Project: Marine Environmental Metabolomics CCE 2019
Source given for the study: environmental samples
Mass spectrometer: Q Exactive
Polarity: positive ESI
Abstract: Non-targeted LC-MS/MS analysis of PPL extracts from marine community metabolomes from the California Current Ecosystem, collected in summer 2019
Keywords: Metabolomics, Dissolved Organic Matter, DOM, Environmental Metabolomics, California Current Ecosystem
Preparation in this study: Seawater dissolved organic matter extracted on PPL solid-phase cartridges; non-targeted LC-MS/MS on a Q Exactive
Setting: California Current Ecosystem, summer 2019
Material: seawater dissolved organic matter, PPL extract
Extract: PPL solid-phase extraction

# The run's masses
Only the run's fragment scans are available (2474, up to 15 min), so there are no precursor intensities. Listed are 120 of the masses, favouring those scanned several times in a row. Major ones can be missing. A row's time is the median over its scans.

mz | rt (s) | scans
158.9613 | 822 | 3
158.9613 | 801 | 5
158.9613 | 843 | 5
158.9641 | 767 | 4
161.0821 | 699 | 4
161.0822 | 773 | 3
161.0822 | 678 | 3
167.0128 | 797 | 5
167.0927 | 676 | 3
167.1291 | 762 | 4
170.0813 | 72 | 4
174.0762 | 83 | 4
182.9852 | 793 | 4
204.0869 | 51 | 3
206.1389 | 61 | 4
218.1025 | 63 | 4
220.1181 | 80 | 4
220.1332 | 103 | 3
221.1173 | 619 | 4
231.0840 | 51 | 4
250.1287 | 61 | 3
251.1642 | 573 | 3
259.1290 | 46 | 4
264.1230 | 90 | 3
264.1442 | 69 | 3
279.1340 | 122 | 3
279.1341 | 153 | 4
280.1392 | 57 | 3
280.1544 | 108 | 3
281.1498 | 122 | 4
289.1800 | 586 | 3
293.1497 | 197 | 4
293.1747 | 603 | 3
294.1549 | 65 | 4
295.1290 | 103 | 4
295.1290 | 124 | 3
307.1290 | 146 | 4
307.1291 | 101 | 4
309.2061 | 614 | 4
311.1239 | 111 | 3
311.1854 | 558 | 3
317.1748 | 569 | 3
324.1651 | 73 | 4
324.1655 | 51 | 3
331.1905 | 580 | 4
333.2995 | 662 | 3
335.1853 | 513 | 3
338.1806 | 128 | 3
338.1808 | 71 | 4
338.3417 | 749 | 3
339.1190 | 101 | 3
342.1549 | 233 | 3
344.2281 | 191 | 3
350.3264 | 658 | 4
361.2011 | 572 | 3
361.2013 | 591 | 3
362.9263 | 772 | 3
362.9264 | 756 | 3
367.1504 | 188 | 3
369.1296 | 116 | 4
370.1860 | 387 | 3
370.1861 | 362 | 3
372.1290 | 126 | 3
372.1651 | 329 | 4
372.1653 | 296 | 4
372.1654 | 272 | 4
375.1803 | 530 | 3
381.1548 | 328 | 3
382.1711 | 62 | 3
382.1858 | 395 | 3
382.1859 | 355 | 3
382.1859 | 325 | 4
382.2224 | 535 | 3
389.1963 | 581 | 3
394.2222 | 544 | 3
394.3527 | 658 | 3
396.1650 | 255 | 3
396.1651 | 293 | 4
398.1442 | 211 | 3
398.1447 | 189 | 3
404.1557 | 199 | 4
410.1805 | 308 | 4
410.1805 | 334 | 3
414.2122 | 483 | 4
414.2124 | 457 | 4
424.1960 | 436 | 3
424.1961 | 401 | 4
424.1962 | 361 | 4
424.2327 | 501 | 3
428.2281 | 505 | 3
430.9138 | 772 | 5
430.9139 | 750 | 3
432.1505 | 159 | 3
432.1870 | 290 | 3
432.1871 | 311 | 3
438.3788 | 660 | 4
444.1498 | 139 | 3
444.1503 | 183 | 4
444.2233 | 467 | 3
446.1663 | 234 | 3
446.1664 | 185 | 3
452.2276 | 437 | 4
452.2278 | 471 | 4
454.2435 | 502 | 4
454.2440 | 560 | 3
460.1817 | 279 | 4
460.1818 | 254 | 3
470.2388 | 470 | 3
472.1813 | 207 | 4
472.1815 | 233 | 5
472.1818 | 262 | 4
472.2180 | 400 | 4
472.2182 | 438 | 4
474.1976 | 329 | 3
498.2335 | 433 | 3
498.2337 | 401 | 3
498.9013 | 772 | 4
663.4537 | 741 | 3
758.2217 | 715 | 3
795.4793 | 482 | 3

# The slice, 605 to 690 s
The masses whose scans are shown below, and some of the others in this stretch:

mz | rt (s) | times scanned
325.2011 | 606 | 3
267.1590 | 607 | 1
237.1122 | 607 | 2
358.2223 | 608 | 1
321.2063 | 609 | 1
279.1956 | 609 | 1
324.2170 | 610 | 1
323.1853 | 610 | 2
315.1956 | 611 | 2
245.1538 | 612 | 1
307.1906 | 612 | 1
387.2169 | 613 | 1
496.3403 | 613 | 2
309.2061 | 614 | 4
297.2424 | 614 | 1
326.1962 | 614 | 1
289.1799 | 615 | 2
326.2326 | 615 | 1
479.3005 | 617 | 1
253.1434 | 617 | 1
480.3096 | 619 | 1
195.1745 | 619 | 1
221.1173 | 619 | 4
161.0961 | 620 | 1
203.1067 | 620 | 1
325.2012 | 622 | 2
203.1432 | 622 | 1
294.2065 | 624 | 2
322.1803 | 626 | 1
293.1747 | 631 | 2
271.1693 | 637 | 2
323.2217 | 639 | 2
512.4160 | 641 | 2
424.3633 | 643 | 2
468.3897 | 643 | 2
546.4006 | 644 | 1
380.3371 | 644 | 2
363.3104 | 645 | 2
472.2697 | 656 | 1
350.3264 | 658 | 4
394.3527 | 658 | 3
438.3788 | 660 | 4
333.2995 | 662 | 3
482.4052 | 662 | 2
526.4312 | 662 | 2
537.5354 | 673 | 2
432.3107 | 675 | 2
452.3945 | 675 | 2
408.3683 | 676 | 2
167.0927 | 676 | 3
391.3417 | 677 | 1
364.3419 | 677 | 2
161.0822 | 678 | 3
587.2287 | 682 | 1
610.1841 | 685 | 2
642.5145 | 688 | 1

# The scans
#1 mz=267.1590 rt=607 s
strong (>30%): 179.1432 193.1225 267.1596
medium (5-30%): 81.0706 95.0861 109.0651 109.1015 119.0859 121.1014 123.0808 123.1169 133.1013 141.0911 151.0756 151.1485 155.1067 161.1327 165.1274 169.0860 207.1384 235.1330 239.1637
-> Composition C15H23O4+; not identified further. Confidence 1.00.

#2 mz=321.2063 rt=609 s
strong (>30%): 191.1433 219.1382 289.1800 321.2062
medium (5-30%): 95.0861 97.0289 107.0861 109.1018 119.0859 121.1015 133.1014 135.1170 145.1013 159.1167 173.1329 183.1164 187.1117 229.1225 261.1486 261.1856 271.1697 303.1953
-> Peaks explained: 219.1382 C14H19O2+, 191.1433 C13H19O+. Composition C19H29O4+; not identified further. Confidence 1.00.

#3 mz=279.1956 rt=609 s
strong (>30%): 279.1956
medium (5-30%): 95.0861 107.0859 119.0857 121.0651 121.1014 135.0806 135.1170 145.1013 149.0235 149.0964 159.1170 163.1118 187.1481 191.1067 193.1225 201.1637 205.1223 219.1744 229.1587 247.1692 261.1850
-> Fragments: 247.1692 C16H23O2+, 219.1744 C15H23O+, 163.1118 C11H15O+. Composition C17H27O3+; not identified further. Confidence 1.00.

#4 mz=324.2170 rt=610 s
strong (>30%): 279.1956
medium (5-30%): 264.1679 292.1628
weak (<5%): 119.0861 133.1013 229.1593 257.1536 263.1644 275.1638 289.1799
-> Assigned ions: 289.1799 C18H25O3+, 279.1956 C17H27O3+. Composition C18H30NO4+; not identified further. Confidence 0.99.

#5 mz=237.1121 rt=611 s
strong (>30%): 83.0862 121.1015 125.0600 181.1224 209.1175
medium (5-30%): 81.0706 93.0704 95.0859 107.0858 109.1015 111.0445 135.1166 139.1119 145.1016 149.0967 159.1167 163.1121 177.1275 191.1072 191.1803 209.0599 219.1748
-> Fragment formulas: 209.1175 C12H17O3+, 181.1224 C11H17O2+, 163.1121 C11H15O+, 125.0600 C7H9O2+, 121.1015 C9H13+, 83.0862 C6H11+. Composition C13H17O4+; not identified further. Confidence 0.99.

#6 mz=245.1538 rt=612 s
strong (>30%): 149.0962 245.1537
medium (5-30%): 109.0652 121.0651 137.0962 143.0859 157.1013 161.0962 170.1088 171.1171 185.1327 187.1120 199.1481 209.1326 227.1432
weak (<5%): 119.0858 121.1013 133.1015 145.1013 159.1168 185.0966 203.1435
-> Composition C16H21O2+; not identified further. Confidence 1.00.

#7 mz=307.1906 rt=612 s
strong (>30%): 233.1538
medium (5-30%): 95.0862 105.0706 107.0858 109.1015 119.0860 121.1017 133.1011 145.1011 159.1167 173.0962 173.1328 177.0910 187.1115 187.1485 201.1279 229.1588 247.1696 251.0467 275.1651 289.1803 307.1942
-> Composition C18H27O4+; not identified further. Confidence 1.00.

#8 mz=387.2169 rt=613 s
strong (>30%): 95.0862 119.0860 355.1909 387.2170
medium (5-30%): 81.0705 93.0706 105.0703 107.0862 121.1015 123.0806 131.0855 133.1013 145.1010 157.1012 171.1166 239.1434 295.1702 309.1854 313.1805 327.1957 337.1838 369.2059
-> Composition C23H31O5+; not identified further. Confidence 1.00.

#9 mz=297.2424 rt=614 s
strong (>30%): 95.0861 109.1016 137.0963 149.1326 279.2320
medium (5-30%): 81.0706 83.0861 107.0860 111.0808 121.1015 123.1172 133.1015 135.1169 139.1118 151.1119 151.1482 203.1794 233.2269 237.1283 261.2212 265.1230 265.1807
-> Composition C18H33O3+; not identified further. Confidence 1.00.

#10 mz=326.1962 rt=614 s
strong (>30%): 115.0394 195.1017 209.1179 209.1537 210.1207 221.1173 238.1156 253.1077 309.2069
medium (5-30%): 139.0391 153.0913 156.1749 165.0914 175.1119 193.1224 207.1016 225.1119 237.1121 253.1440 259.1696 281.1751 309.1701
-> Composition C17H28NO5+; not identified further. Confidence 0.92.

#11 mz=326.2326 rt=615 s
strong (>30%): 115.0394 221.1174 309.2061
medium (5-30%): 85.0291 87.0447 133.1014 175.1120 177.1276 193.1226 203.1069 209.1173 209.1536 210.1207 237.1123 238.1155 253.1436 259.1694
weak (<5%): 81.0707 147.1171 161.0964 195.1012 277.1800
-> Fragments: 309.2061 C18H29O4+, 115.0394 C5H7O3+. Tentative composition C18H32NO4+. Confidence 0.82.

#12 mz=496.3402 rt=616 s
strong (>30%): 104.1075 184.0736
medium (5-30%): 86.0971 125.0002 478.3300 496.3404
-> lysophosphatidylcholine; LPC 16:0; C24H50NO7P; [M+H]+.

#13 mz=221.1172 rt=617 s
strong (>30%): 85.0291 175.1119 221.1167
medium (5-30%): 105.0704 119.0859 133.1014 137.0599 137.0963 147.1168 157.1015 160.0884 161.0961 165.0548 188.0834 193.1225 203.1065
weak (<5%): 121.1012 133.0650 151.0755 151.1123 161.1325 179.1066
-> Composition C13H17O3+; not identified further. Confidence 1.00.

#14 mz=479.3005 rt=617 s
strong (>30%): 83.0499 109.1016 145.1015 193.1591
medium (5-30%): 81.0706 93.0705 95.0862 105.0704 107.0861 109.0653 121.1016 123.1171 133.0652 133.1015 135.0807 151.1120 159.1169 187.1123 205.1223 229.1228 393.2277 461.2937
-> Assigned product ions: 193.1591 C13H21O+, 145.1015 C11H13+, 109.1016 C8H13+, 83.0499 C5H7O+. Composition C27H43O7+; not identified further. Confidence 1.00.

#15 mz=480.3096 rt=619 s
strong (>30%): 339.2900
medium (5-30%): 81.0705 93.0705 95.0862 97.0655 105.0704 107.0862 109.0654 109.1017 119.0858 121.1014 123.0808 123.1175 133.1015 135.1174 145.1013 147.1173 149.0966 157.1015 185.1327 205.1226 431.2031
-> Assigned product ions: 339.2900 C21H39O3+, 119.0858 C9H11+, 109.1017 C8H13+, 107.0862 C8H11+, 95.0862 C7H11+, 81.0705 C6H9+. Level 3: LPE 18:1 | C23H46NO7P | [M+H]+.

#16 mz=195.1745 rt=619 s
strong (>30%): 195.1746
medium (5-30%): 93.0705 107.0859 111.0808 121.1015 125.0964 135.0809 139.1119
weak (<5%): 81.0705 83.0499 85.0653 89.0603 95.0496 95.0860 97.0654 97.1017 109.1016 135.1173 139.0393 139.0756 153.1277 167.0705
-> Peaks explained: 139.1119 C9H15O+, 125.0964 C8H13O+, 121.1015 C9H13+, 111.0808 C7H11O+, 107.0859 C8H11+, 93.0705 C7H9+. Likely formula C13H22O ([M+H]+, ion C13H23O+). Confidence 0.96.

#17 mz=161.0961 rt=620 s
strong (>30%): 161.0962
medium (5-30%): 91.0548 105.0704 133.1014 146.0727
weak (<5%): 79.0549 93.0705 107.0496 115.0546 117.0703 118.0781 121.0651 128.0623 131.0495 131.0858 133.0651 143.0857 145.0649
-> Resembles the [M+H]+ spectrum of 4-Phenyl-3-buten-2-one (CC(=O)C=Cc1ccccc1, m/z 147.0804); the precursor differs by +CH2. 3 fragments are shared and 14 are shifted. That gives C11H12O ([M+H]+). Likely change: one more CH2 (methylated form or homolog). The formula is firmer than the structure.

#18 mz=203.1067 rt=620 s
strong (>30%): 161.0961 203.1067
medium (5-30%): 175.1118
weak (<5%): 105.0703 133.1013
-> Assigned ions: 175.1118 C12H15O+, 161.0961 C11H13O+. Composition C13H15O2+; not identified further. Confidence 1.00.

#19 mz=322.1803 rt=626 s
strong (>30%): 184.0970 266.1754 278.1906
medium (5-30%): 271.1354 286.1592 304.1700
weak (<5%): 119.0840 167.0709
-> Fragments: 304.1700 C21H22NO+, 286.1592 C21H20N+, 278.1906 C20H24N+. Likely formula C21H23NO2 ([M+H]+, ion C21H24NO2+). Confidence 0.91.

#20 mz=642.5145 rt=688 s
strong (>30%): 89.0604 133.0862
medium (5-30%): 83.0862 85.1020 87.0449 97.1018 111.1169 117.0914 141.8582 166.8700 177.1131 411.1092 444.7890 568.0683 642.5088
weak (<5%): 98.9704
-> Likely formula C33H68O10 ([M+NH4]+, ion C33H72NO10+). Confidence 0.96. Class: Organooxygen compounds.
Possible structures for C33H68O10 [M+NH4]+ (probability): CCCCCCCCCCCCCCCOCCOCCOCCOCCOCCOCCOCCOCCOCCO 0.51; not listed 0.49

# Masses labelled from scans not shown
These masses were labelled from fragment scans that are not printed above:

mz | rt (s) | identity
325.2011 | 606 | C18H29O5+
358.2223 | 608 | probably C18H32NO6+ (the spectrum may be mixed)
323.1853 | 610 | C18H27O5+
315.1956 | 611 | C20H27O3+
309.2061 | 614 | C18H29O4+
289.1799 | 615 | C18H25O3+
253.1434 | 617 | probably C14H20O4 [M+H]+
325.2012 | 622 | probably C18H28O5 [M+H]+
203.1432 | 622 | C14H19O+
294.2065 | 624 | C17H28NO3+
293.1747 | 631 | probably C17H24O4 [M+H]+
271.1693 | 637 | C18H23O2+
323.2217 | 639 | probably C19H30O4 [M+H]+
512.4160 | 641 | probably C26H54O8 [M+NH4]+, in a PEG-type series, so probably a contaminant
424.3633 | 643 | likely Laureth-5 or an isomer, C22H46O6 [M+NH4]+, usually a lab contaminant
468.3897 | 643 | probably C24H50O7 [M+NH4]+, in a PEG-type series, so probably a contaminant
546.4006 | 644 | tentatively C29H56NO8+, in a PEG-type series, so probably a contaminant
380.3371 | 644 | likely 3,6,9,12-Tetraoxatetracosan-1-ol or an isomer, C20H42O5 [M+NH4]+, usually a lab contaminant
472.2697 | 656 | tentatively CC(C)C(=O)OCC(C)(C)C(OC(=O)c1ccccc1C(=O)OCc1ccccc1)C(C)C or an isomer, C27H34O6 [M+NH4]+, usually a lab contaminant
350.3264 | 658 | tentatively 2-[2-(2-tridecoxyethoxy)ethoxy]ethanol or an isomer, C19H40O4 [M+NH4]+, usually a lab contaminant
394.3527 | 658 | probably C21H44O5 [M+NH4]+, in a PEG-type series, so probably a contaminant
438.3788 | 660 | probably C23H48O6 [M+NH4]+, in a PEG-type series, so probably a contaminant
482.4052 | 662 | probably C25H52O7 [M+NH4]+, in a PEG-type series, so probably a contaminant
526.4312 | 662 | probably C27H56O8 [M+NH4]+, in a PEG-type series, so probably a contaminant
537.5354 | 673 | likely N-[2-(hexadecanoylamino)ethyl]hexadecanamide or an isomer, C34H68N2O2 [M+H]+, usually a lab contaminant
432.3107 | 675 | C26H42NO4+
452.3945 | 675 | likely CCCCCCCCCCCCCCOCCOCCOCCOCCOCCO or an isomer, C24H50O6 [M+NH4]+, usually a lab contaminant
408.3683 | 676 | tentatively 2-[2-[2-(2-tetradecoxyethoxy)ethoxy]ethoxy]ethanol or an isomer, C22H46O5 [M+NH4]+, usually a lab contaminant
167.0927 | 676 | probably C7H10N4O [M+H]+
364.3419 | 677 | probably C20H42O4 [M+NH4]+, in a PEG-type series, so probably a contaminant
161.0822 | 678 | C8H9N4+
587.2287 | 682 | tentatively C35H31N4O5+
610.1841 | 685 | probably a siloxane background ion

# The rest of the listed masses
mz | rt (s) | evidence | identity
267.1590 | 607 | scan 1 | C15H23O4+
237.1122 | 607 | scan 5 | C13H17O4+
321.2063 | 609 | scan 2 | C19H29O4+
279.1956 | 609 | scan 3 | C17H27O3+
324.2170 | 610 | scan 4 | C18H30NO4+
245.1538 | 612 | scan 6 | C16H21O2+
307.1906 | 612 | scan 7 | C18H27O4+
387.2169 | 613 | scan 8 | C23H31O5+
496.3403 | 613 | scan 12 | LPC 16:0, C24H50NO7P [M+H]+
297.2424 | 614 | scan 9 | C18H33O3+
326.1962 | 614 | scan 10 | C17H28NO5+
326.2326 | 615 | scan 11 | tentatively C18H32NO4+
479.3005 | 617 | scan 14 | C27H43O7+
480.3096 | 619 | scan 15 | LPE 18:1, C23H46NO7P [M+H]+
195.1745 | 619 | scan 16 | probably C13H22O [M+H]+
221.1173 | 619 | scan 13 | C13H17O3+
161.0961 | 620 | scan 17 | probably C11H12O [M+H]+
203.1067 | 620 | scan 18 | C13H15O2+
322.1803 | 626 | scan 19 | probably C21H23NO2 [M+H]+
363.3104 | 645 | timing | probably [M+H]+ of the molecule that gives 380.3371 (likely 3,6,9,12-Tetraoxatetracosan-1-ol or an isomer), usually a lab contaminant
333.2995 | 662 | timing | probably [M+H]+ of the molecule that gives 350.3264 (tentatively 2-[2-(2-tridecoxyethoxy)ethoxy]ethanol or an isomer), usually a lab contaminant
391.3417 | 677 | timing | probably [M+H]+ of the molecule that gives 408.3683 (C22H46O5), usually a lab contaminant
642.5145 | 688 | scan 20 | probably C33H68O10 [M+NH4]+, in a PEG-type series, so probably a contaminant

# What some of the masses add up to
- At 644 s, 2 masses probably come from one molecule, likely 3,6,9,12-Tetraoxatetracosan-1-ol or an isomer (C20H42O5), usually a lab contaminant: 380.3371 [M+NH4]+ and 363.3104 [M+H]+.
- At 658 s, 2 masses probably come from one molecule, tentatively 2-[2-(2-tridecoxyethoxy)ethoxy]ethanol or an isomer (C19H40O4), usually a lab contaminant: 350.3264 [M+NH4]+ and 333.2995 [M+H]+.
- At 676 s, 2 masses probably come from one molecule, tentatively 2-[2-[2-(2-tetradecoxyethoxy)ethoxy]ethoxy]ethanol or an isomer (C22H46O5), usually a lab contaminant: 408.3683 [M+NH4]+ and 391.3417 [M+H]+.